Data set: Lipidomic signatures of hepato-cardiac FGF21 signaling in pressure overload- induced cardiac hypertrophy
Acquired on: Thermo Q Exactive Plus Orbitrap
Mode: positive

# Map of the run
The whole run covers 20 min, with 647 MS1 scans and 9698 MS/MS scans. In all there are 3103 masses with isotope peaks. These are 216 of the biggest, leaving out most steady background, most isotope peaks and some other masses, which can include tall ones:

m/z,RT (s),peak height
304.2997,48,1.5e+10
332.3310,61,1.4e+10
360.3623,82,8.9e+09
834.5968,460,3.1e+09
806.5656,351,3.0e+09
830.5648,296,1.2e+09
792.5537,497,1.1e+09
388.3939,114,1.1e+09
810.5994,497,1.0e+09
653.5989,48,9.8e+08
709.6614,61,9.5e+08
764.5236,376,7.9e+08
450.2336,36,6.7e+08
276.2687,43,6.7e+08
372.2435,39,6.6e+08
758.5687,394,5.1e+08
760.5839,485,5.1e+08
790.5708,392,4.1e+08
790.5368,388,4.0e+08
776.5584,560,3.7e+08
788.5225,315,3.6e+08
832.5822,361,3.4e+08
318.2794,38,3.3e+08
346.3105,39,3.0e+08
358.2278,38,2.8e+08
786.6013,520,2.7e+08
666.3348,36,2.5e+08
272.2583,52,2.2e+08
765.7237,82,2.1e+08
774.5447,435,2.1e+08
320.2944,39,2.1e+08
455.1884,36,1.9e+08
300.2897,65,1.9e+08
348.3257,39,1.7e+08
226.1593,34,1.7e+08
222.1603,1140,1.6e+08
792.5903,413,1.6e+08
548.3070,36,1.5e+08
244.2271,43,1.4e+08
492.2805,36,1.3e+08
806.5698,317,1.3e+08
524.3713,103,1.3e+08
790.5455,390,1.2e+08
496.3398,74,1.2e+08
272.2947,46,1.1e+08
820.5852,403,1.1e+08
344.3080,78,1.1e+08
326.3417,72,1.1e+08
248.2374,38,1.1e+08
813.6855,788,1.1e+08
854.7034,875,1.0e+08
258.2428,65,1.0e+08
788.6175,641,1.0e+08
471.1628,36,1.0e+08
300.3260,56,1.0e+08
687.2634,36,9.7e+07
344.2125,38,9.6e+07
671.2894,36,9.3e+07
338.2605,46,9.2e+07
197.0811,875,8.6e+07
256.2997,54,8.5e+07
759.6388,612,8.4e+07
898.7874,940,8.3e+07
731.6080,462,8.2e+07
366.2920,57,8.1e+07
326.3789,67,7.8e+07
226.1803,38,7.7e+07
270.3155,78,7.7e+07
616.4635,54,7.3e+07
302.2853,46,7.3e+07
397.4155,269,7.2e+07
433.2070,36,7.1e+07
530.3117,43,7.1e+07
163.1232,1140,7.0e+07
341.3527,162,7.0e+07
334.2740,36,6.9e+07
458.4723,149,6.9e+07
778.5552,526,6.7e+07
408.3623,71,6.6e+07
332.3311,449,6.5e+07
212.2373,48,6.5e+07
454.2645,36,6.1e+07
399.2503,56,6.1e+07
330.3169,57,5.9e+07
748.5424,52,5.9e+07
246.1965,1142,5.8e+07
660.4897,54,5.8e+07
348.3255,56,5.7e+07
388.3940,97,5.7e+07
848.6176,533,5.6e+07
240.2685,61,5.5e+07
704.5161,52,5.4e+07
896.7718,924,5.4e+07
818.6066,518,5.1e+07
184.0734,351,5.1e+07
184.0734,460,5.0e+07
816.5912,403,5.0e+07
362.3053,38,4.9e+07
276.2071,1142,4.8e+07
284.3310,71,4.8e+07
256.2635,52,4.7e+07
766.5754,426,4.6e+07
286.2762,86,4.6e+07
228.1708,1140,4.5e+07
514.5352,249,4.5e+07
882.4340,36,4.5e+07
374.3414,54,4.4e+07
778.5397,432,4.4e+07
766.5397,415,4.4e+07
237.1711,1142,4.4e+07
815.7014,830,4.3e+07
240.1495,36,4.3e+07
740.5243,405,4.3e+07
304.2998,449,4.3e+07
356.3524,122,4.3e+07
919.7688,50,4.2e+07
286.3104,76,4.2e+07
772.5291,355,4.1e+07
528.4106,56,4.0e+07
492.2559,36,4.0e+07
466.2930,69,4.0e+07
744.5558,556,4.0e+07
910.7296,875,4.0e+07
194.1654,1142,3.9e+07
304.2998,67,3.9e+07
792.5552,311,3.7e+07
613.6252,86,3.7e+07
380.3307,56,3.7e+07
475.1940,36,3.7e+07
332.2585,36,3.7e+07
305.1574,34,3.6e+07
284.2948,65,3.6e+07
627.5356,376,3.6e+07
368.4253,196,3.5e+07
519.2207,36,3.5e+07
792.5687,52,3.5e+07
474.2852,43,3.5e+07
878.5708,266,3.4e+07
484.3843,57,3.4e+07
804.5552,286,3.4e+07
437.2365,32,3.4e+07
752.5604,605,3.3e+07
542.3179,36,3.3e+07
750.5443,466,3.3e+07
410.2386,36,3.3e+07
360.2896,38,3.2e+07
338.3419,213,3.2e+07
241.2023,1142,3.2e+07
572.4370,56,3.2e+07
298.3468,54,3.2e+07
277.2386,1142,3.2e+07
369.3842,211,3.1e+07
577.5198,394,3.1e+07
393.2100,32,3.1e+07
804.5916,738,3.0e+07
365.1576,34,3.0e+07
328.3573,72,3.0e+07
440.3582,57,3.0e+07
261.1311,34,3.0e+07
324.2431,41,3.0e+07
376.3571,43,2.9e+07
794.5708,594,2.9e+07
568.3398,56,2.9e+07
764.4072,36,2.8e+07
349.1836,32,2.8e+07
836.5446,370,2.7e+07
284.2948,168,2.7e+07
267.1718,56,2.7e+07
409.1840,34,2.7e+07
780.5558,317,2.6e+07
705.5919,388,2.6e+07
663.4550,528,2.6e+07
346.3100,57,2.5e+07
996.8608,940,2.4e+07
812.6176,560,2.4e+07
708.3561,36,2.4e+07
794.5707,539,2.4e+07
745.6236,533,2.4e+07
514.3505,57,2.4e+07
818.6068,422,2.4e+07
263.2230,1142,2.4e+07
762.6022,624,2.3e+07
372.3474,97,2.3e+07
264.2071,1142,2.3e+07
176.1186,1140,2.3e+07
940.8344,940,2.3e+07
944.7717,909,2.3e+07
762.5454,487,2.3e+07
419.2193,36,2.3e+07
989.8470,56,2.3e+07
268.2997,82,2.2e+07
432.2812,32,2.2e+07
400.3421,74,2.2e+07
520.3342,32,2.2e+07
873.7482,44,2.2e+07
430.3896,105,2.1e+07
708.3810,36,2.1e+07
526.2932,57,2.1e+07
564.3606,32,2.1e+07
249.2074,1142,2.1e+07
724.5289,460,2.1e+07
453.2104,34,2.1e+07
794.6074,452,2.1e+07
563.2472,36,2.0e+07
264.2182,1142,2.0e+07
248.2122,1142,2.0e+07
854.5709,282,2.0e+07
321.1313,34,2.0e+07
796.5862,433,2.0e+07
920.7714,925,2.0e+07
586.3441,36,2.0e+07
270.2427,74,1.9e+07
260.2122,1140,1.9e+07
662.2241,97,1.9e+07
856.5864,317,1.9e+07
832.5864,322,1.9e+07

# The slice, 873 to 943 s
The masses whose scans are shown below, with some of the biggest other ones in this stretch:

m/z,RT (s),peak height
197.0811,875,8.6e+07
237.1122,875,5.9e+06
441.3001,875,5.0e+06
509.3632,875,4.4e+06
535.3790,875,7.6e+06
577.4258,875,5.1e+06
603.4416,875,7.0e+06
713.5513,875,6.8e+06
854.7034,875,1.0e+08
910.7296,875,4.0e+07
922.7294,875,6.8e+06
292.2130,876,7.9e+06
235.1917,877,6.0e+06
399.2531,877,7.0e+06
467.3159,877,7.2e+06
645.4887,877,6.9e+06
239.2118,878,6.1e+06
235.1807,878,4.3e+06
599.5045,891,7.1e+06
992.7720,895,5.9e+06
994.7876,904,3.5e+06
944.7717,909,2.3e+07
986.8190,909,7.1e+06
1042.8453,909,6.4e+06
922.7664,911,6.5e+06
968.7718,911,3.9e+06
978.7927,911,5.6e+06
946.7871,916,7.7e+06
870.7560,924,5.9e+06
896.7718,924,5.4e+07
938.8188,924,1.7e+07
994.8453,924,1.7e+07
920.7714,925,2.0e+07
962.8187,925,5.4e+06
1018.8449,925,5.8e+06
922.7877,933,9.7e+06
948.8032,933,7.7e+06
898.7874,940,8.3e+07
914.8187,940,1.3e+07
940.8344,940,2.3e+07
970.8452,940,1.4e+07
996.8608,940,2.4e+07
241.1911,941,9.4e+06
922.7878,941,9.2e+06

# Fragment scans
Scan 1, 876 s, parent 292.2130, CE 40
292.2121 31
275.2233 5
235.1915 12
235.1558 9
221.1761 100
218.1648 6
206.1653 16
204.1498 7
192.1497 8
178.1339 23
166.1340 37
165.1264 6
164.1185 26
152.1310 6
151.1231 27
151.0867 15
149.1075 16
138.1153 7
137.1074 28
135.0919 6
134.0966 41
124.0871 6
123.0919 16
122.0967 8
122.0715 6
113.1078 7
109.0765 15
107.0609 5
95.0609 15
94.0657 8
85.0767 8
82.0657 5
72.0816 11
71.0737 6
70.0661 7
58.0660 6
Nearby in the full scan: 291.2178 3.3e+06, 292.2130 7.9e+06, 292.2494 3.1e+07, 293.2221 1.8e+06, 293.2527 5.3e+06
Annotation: By mass alone: 166.1340 C9H16N3+, 164.1185 C9H14N3+, 151.1231 C9H15N2+, 149.1075 C9H13N2+, 137.1074 C8H13N2+, 124.0871 C6H10N3+, 123.0919 C7H11N2+, 122.0715 C6H8N3+, 113.1078 C6H13N2+, 109.0765 C6H9N2+, 107.0609 C6H7N2+, 95.0609 C5H7N2+, 85.0767 C4H9N2+, 82.0657 C5H8N+, 72.0816 C4H10N+, 70.0661 C4H8N+, 58.0660 C3H8N+. Formula candidates: C15H26N5O+ 0.26. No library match. The spectrum may be mixed.

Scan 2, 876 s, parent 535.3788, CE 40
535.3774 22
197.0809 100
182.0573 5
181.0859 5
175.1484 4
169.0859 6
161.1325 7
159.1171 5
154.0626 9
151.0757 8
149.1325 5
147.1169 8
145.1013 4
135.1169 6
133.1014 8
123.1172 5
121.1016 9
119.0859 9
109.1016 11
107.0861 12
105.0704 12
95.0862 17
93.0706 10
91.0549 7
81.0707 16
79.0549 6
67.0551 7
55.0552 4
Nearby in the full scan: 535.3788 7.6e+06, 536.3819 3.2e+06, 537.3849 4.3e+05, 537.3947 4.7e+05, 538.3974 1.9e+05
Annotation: Tentative composition C35H51O4+. Confidence 0.59.
Annotated peaks:
  m/z 535.3774 precursor
  m/z 197.0809 C10H13O4+
  m/z 181.0859 C10H13O3+
  m/z 175.1484 C13H19+
  m/z 169.0859 C9H13O3+
  m/z 161.1325 C12H17+
  m/z 159.1171 C12H15+
  m/z 151.0757 C9H11O2+
  m/z 149.1325 C11H17+
  m/z 147.1169 C11H15+
  m/z 145.1013 C11H13+
  m/z 135.1169 C10H15+
  m/z 133.1014 C10H13+
  m/z 123.1172 C9H15+
  m/z 121.1016 C9H13+
  m/z 119.0859 C9H11+
  m/z 109.1016 C8H13+
  m/z 107.0861 C8H11+
  m/z 105.0704 C8H9+
  m/z 95.0862 C7H11+
  m/z 93.0706 C7H9+
  m/z 91.0549 C7H7+
  m/z 81.0707 C6H9+
  m/z 79.0549 C6H7+
  m/z 67.0551 C5H7+
  m/z 55.0552 C4H7+

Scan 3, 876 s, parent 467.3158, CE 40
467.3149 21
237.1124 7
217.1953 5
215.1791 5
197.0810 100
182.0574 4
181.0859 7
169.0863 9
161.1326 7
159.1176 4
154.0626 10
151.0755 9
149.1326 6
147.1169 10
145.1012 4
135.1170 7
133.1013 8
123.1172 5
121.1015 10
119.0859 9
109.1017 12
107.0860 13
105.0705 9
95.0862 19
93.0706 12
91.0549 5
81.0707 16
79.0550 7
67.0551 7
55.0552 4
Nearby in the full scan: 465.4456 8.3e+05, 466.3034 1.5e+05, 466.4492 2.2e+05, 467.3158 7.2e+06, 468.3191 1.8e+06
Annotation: Tentative composition C30H43O4+. Confidence 0.74.
Annotated peaks:
  m/z 467.3149 precursor
  m/z 237.1124 C13H17O4+
  m/z 217.1953 C16H25+
  m/z 197.0810 C10H13O4+
  m/z 181.0859 C10H13O3+
  m/z 169.0863 C9H13O3+
  m/z 161.1326 C12H17+
  m/z 159.1176 C12H15+
  m/z 154.0626 C8H10O3+•
  m/z 151.0755 C9H11O2+
  m/z 149.1326 C11H17+
  m/z 147.1169 C11H15+
  m/z 145.1012 C11H13+
  m/z 135.1170 C10H15+
  m/z 133.1013 C10H13+
  m/z 123.1172 C9H15+
  m/z 121.1015 C9H13+
  m/z 119.0859 C9H11+
  m/z 109.1017 C8H13+
  m/z 107.0860 C8H11+
  m/z 105.0705 C8H9+
  m/z 95.0862 C7H11+
  m/z 93.0706 C7H9+
  m/z 91.0549 C7H7+
  m/z 81.0707 C6H9+
  m/z 79.0550 C6H7+
  m/z 67.0551 C5H7+
  m/z 55.0552 C4H7+

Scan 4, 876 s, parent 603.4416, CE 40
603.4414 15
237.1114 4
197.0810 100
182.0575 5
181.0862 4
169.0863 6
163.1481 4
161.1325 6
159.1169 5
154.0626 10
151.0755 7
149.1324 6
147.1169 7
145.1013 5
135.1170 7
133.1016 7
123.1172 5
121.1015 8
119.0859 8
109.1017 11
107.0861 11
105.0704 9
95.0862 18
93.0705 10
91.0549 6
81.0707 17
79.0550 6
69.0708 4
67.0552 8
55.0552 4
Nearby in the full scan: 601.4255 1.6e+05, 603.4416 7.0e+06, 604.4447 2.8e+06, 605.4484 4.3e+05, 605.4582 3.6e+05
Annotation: Tentative composition C40H59O4+. Confidence 0.59.
Annotated peaks:
  m/z 603.4414 precursor
  m/z 197.0810 C10H13O4+
  m/z 181.0862 C10H13O3+
  m/z 169.0863 C9H13O3+
  m/z 163.1481 C12H19+
  m/z 161.1325 C12H17+
  m/z 159.1169 C12H15+
  m/z 154.0626 C8H10O3+•
  m/z 151.0755 C9H11O2+
  m/z 149.1324 C11H17+
  m/z 147.1169 C11H15+
  m/z 145.1013 C11H13+
  m/z 135.1170 C10H15+
  m/z 133.1016 C10H13+
  m/z 123.1172 C9H15+
  m/z 121.1015 C9H13+
  m/z 119.0859 C9H11+
  m/z 109.1017 C8H13+
  m/z 107.0861 C8H11+
  m/z 105.0704 C8H9+
  m/z 95.0862 C7H11+
  m/z 93.0705 C7H9+
  m/z 91.0549 C7H7+
  m/z 81.0707 C6H9+
  m/z 79.0550 C6H7+
  m/z 69.0708 C5H9+
  m/z 67.0552 C5H7+
  m/z 55.0552 C4H7+

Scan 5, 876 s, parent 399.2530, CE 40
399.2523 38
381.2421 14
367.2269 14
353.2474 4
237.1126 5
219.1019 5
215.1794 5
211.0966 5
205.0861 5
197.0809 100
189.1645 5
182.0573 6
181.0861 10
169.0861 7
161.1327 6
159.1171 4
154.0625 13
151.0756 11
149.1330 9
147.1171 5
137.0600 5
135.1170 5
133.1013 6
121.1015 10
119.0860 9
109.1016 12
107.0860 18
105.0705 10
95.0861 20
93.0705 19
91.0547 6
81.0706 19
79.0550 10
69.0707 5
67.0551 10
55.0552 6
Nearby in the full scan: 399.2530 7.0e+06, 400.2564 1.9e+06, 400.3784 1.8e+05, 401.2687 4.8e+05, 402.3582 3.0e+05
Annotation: Tentative composition C25H35O4+. Confidence 0.74.
Candidates for C25H34O4 [M+H]+, with the chance of each:
  14% COC1=C(OC)C(=O)C(CCCCCCCCCCc2ccccc2)=C(C)C1=O
  86% none of these
Annotated peaks:
  m/z 399.2523 precursor
  m/z 367.2269 C24H31O3+ (loss of CH4O)
  m/z 237.1126 C13H17O4+
  m/z 219.1019 C13H15O3+
  m/z 215.1794 C16H23+
  m/z 211.0966 C11H15O4+
  m/z 205.0861 C12H13O3+
  m/z 197.0809 C10H13O4+
  m/z 189.1645 C14H21+
  m/z 181.0861 C10H13O3+
  m/z 169.0861 C9H13O3+
  m/z 161.1327 C12H17+
  m/z 159.1171 C12H15+
  m/z 154.0625 C8H10O3+•
  m/z 151.0756 C9H11O2+
  m/z 149.1330 C11H17+
  m/z 147.1171 C11H15+
  m/z 137.0600 C8H9O2+
  m/z 135.1170 C10H15+
  m/z 133.1013 C10H13+
  m/z 121.1015 C9H13+
  m/z 119.0860 C9H11+
  m/z 109.1016 C8H13+
  m/z 107.0860 C8H11+
  m/z 105.0705 C8H9+
  m/z 95.0861 C7H11+
  m/z 93.0705 C7H9+
  m/z 91.0547 C7H7+
  m/z 81.0706 C6H9+
  m/z 79.0550 C6H7+
  m/z 69.0707 C5H9+
  m/z 67.0551 C5H7+
  m/z 55.0552 C4H7+

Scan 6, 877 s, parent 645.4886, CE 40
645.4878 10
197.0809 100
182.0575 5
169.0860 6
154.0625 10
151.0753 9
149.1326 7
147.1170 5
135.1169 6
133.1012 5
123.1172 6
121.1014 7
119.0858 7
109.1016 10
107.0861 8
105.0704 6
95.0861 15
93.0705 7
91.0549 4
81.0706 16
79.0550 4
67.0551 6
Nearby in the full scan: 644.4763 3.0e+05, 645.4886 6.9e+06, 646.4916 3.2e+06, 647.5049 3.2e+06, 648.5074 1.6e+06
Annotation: Formula candidates: C43H65O4+ 0.70; C36H70O7P+ 0.23. If right, neutral C43H64O4, [M+H]+. Assuming C43H65O4+: peaks explained: 197.0809 C10H13O4+, 169.0860 C9H13O3+, 151.0753 C9H11O2+, 149.1326 C11H17+, 147.1170 C11H15+, 135.1169 C10H15+, 133.1012 C10H13+, 123.1172 C9H15+, 121.1014 C9H13+, 119.0858 C9H11+, 109.1016 C8H13+, 107.0861 C8H11+, 105.0704 C8H9+, 95.0861 C7H11+, 93.0705 C7H9+, 91.0549 C7H7+, 81.0706 C6H9+, 79.0550 C6H7+, 67.0551 C5H7+. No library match.

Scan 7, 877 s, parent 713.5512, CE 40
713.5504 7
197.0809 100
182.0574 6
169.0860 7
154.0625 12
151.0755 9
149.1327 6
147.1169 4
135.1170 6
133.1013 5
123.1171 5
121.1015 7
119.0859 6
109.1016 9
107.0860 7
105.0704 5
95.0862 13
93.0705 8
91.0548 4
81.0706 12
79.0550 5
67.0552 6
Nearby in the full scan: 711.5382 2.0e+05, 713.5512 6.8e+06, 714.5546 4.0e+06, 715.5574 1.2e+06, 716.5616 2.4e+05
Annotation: Tentative composition C48H73O4+. Confidence 0.55.
Annotated peaks:
  m/z 713.5504 precursor
  m/z 197.0809 C10H13O4+
  m/z 169.0860 C9H13O3+
  m/z 154.0625 C8H10O3+•
  m/z 151.0755 C9H11O2+
  m/z 149.1327 C11H17+
  m/z 147.1169 C11H15+
  m/z 135.1170 C10H15+
  m/z 133.1013 C10H13+
  m/z 123.1171 C9H15+
  m/z 121.1015 C9H13+
  m/z 119.0859 C9H11+
  m/z 109.1016 C8H13+
  m/z 107.0860 C8H11+
  m/z 105.0704 C8H9+
  m/z 95.0862 C7H11+
  m/z 93.0705 C7H9+
  m/z 91.0548 C7H7+
  m/z 81.0706 C6H9+
  m/z 79.0550 C6H7+
  m/z 67.0552 C5H7+

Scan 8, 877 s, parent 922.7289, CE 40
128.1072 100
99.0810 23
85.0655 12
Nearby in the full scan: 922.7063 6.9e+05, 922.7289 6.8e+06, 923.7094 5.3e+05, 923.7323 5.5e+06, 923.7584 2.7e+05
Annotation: By mass alone: 99.0810 C6H11O+, 85.0655 C5H9O+. No confident formula. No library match.

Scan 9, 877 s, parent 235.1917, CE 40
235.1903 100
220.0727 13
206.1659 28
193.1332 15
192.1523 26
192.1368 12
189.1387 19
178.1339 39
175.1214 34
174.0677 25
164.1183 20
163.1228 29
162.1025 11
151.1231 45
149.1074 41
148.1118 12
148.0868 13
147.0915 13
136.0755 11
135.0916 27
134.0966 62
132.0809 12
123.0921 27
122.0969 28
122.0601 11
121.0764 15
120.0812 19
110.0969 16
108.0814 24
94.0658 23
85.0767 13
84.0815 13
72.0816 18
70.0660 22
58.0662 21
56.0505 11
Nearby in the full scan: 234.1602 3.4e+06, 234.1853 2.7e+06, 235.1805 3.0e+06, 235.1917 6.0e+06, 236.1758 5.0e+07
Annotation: By mass alone: 164.1183 C9H14N3+, 151.1231 C9H15N2+, 149.1074 C9H13N2+, 132.0809 C9H10N+, 123.0921 C7H11N2+, 121.0764 C7H9N2+, 120.0812 C8H10N+, 110.0969 C7H12N+, 108.0814 C7H10N+, 94.0658 C6H8N+, 85.0767 C4H9N2+, 84.0815 C5H10N+, 72.0816 C4H10N+, 70.0660 C4H8N+, 58.0662 C3H8N+, 56.0505 C3H6N+. Often a marker: 120.0812 (phenylalanine immonium), 84.0815 (lysine or pipecolate immonium), 70.0660 (proline immonium); isomers are possible. Formula candidates: C13H23N4+ 0.41. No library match. The spectrum may be mixed.

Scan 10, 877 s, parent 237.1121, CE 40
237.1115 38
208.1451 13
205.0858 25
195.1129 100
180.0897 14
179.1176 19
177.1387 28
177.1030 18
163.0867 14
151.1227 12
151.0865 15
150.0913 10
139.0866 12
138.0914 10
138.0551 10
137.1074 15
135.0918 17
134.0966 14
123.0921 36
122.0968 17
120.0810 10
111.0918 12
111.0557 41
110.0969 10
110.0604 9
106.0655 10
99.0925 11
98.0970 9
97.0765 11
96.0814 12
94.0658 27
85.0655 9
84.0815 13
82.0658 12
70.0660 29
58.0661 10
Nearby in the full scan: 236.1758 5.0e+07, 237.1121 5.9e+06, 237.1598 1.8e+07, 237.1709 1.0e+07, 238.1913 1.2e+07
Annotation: By mass alone: 120.0810 C8H10N+, 111.0918 C6H11N2+, 106.0655 C7H8N+, 99.0925 C5H11N2+, 98.0970 C6H12N+, 97.0765 C5H9N2+, 96.0814 C6H10N+, 94.0658 C6H8N+, 85.0655 C5H9O+, 84.0815 C5H10N+, 82.0658 C5H8N+, 70.0660 C4H8N+, 58.0661 C3H8N+. Often a marker: 70.0660 (proline immonium); isomers are possible. No confident formula. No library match. The spectrum may be mixed.

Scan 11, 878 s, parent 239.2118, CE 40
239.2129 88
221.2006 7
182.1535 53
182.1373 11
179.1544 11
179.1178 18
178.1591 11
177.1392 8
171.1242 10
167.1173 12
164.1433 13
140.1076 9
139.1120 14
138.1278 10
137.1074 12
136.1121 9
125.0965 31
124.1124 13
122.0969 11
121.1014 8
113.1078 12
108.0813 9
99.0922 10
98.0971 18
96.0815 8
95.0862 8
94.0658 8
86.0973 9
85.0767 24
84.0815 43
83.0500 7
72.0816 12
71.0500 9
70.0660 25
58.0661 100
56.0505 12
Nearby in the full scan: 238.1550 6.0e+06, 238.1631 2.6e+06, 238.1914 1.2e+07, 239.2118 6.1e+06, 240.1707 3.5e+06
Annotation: By mass alone: 138.1278 C9H16N+, 137.1074 C8H13N2+, 136.1121 C9H14N+, 124.1124 C8H14N+, 121.1014 C9H13+, 113.1078 C6H13N2+, 108.0813 C7H10N+, 99.0922 C5H11N2+, 98.0971 C6H12N+, 96.0815 C6H10N+, 95.0862 C7H11+, 94.0658 C6H8N+, 86.0973 C5H12N+, 85.0767 C4H9N2+, 84.0815 C5H10N+, 83.0500 C5H7O+, 72.0816 C4H10N+, 71.0500 C4H7O+, 70.0660 C4H8N+, 58.0661 C3H8N+, 56.0505 C3H6N+. Often a marker: 84.0815 (lysine or pipecolate immonium), 70.0660 (proline immonium); isomers are possible. No confident formula. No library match. The spectrum may be mixed.

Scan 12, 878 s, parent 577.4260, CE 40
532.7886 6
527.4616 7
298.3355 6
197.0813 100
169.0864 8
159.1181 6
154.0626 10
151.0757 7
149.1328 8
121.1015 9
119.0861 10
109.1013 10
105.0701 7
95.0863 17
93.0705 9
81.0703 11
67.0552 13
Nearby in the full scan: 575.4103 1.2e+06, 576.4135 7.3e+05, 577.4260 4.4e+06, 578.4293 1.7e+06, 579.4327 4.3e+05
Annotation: Tentative composition C38H57O4+. Confidence 0.89.
Annotated peaks:
  m/z 197.0813 C10H13O4+
  m/z 169.0864 C9H13O3+
  m/z 159.1181 C12H15+
  m/z 154.0626 C8H10O3+•
  m/z 151.0757 C9H11O2+
  m/z 149.1328 C11H17+
  m/z 121.1015 C9H13+
  m/z 119.0861 C9H11+
  m/z 109.1013 C8H13+
  m/z 105.0701 C8H9+
  m/z 95.0863 C7H11+
  m/z 93.0705 C7H9+
  m/z 81.0703 C6H9+
  m/z 67.0552 C5H7+

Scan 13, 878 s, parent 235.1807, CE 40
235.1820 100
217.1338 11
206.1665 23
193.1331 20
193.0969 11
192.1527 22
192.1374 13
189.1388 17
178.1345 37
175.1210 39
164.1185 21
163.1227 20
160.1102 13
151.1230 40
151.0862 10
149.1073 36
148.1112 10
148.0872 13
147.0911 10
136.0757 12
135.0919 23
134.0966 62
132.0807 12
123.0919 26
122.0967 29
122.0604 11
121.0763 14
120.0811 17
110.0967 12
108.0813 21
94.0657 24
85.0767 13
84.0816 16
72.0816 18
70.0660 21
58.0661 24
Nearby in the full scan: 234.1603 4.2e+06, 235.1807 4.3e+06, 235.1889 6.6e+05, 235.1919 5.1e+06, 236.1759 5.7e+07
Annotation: By mass alone: 164.1185 C9H14N3+, 151.1230 C9H15N2+, 149.1073 C9H13N2+, 132.0807 C9H10N+, 123.0919 C7H11N2+, 121.0763 C7H9N2+, 120.0811 C8H10N+, 110.0967 C7H12N+, 108.0813 C7H10N+, 94.0657 C6H8N+, 85.0767 C4H9N2+, 84.0816 C5H10N+, 72.0816 C4H10N+, 70.0660 C4H8N+, 58.0661 C3H8N+. Often a marker: 120.0811 (phenylalanine immonium), 84.0816 (lysine or pipecolate immonium), 70.0660 (proline immonium); isomers are possible. No confident formula. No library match. The spectrum may be mixed.

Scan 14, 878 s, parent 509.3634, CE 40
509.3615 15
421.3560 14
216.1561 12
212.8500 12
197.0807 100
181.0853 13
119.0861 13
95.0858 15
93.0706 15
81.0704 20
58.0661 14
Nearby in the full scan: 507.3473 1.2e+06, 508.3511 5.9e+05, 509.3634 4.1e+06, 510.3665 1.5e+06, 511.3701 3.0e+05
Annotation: By mass alone: 119.0861 C9H11+, 95.0858 C7H11+, 93.0706 C7H9+, 81.0704 C6H9+, 58.0661 C3H8N+. No confident formula. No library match.

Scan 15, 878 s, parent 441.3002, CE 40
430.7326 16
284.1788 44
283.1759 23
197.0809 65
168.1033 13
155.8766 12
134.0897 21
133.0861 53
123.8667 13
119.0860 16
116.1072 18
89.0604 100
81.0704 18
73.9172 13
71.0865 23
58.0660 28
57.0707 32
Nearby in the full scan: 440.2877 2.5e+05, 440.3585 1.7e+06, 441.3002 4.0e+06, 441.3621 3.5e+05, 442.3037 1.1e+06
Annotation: Tentative composition C28H41O4+. This scan alone may not settle the call. Confidence 0.87.
Annotated peaks:
  m/z 284.1788 C19H24O2+•
  m/z 197.0809 C10H13O4+
  m/z 119.0860 C9H11+
  m/z 81.0704 C6H9+
  m/z 71.0865 C5H11+
  m/z 57.0707 C4H9+

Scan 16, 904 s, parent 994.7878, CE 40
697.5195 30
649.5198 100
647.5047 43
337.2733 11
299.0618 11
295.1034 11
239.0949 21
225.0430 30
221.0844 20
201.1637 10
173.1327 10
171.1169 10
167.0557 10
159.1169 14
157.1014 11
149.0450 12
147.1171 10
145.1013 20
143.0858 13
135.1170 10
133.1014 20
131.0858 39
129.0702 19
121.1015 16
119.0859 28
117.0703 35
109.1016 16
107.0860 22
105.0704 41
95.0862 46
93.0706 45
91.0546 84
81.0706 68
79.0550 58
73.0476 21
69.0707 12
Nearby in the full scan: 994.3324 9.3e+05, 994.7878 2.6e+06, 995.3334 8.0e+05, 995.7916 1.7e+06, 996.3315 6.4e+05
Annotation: Ion formula C65H104NO6+; adduct and structure open. Confidence 0.98. Likely class: Glycerolipids.
Annotated peaks:
  m/z 697.5195 C47H69O4+
  m/z 649.5198 C43H69O4+
  m/z 647.5047 C43H67O4+
  m/z 239.0949 C15H13NO2+•
  m/z 225.0430 C13H7NO3+•
  m/z 221.0844 C15H11NO+•
  m/z 173.1327 C13H17+
  m/z 171.1169 C13H15+
  m/z 167.0557 C5H11O6+
  m/z 159.1169 C12H15+
  m/z 157.1014 C12H13+
  m/z 149.0450 C5H9O5+
  m/z 147.1171 C11H15+
  m/z 145.1013 C11H13+
  m/z 143.0858 C11H11+
  m/z 135.1170 C10H15+
  m/z 133.1014 C10H13+
  m/z 131.0858 C10H11+
  m/z 129.0702 C10H9+
  m/z 121.1015 C9H13+
  m/z 119.0859 C9H11+
  m/z 117.0703 C9H9+
  m/z 109.1016 C8H13+
  m/z 107.0860 C8H11+
  m/z 105.0704 C8H9+
  m/z 95.0862 C7H11+
  m/z 93.0706 C7H9+
  m/z 91.0546 C7H7+
  m/z 81.0706 C6H9+
  m/z 79.0550 C6H7+
  m/z 69.0707 C5H9+

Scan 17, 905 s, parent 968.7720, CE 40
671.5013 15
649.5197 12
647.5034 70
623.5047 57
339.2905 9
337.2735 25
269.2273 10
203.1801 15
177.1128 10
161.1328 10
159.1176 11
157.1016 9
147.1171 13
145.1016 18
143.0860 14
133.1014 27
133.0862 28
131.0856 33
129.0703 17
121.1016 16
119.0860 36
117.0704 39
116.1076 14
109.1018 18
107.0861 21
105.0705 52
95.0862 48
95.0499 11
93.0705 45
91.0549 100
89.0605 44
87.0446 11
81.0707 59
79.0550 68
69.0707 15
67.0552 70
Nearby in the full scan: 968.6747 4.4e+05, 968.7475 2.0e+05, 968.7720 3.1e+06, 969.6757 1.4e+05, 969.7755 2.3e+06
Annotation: Ion formula C63H102NO6+; adduct and structure open. Confidence 0.99. Likely class: Glycerolipids.
Annotated peaks:
  m/z 649.5197 C43H69O4+
  m/z 647.5034 C43H67O4+
  m/z 623.5047 C41H67O4+
  m/z 339.2905 C21H39O3+
  m/z 269.2273 C20H29+
  m/z 203.1801 C15H23+
  m/z 161.1328 C12H17+
  m/z 159.1176 C12H15+
  m/z 157.1016 C12H13+
  m/z 147.1171 C11H15+
  m/z 145.1016 C11H13+
  m/z 143.0860 C11H11+
  m/z 133.1014 C10H13+
  m/z 131.0856 C10H11+
  m/z 129.0703 C10H9+
  m/z 121.1016 C9H13+
  m/z 119.0860 C9H11+
  m/z 117.0704 C9H9+
  m/z 109.1018 C8H13+
  m/z 107.0861 C8H11+
  m/z 105.0705 C8H9+
  m/z 95.0862 C7H11+
  m/z 95.0499 C6H7O+
  m/z 93.0705 C7H9+
  m/z 91.0549 C7H7+
  m/z 87.0446 C4H7O2+
  m/z 81.0707 C6H9+
  m/z 79.0550 C6H7+
  m/z 69.0707 C5H9+
  m/z 67.0552 C5H7+

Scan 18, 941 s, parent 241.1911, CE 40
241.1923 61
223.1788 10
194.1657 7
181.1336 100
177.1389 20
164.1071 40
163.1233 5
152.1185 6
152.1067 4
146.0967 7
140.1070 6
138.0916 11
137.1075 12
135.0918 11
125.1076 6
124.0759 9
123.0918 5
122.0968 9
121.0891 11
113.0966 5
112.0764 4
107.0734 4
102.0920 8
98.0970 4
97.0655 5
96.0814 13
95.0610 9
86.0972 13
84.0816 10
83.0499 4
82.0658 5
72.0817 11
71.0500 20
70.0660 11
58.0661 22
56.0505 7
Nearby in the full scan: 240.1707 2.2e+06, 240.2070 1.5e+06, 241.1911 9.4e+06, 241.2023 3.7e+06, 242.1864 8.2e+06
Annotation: Tentative composition C13H25N2O2+. Another ion of the same compound would help confirm this. Confidence 0.86.
Annotated peaks:
  m/z 241.1923 precursor
  m/z 181.1336 C10H17N2O+ (loss of C3H8O)
  m/z 177.1389 C11H17N2+
  m/z 164.1071 C10H14NO+
  m/z 163.1233 C10H15N2+
  m/z 146.0967 C10H12N+
  m/z 140.1070 C8H14NO+
  m/z 138.0916 C8H12NO+
  m/z 137.1075 C8H13N2+
  m/z 125.1076 C7H13N2+
  m/z 124.0759 C7H10NO+
  m/z 123.0918 C7H11N2+
  m/z 121.0891 C8H11N+•
  m/z 113.0966 C7H13O+
  m/z 112.0764 C6H10NO+
  m/z 102.0920 C5H12NO+
  m/z 98.0970 C6H12N+
  m/z 97.0655 C6H9O+
  m/z 96.0814 C6H10N+
  m/z 95.0610 C5H7N2+
  m/z 86.0972 C5H12N+
  m/z 84.0816 C5H10N+
  m/z 83.0499 C5H7O+
  m/z 82.0658 C5H8N+
  m/z 72.0817 C4H10N+
  m/z 71.0500 C4H7O+
  m/z 70.0660 C4H8N+
  m/z 58.0661 C3H8N+
  m/z 56.0505 C3H6N+

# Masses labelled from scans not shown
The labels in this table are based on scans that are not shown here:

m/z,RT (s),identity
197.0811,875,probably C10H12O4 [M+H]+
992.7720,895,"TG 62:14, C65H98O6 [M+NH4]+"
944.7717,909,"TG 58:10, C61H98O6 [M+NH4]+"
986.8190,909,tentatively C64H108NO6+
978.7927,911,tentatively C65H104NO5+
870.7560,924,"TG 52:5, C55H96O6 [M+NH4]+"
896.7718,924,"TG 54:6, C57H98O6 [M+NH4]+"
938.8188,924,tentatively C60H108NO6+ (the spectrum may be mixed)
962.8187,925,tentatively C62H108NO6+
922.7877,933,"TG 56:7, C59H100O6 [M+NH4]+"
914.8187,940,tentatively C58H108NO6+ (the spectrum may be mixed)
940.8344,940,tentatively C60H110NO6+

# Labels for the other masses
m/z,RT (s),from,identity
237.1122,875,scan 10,unknown
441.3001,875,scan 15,tentatively C28H41O4+
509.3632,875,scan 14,unknown
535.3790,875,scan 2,tentatively C35H51O4+
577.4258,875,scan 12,tentatively C38H57O4+
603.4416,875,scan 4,tentatively C40H59O4+
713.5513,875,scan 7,tentatively C48H73O4+
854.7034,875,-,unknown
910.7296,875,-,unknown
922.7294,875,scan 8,unknown
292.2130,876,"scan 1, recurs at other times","unknown (perhaps background, or a peak's tail)"
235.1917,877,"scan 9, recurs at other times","unknown (perhaps background, or a peak's tail)"
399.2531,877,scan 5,tentatively C25H35O4+
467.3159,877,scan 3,tentatively C30H43O4+
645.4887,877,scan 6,unknown
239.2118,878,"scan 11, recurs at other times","unknown (perhaps background, or a peak's tail)"
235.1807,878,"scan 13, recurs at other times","unknown (perhaps background, or a peak's tail)"
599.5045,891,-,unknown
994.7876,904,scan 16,C65H104NO6+
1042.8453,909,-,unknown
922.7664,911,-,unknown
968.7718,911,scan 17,C63H102NO6+
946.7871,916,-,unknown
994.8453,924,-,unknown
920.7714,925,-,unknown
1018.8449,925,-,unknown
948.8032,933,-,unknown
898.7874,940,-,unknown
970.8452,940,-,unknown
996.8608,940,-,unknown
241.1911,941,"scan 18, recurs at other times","tentatively C13H25N2O2+ (perhaps background, or a peak's tail)"
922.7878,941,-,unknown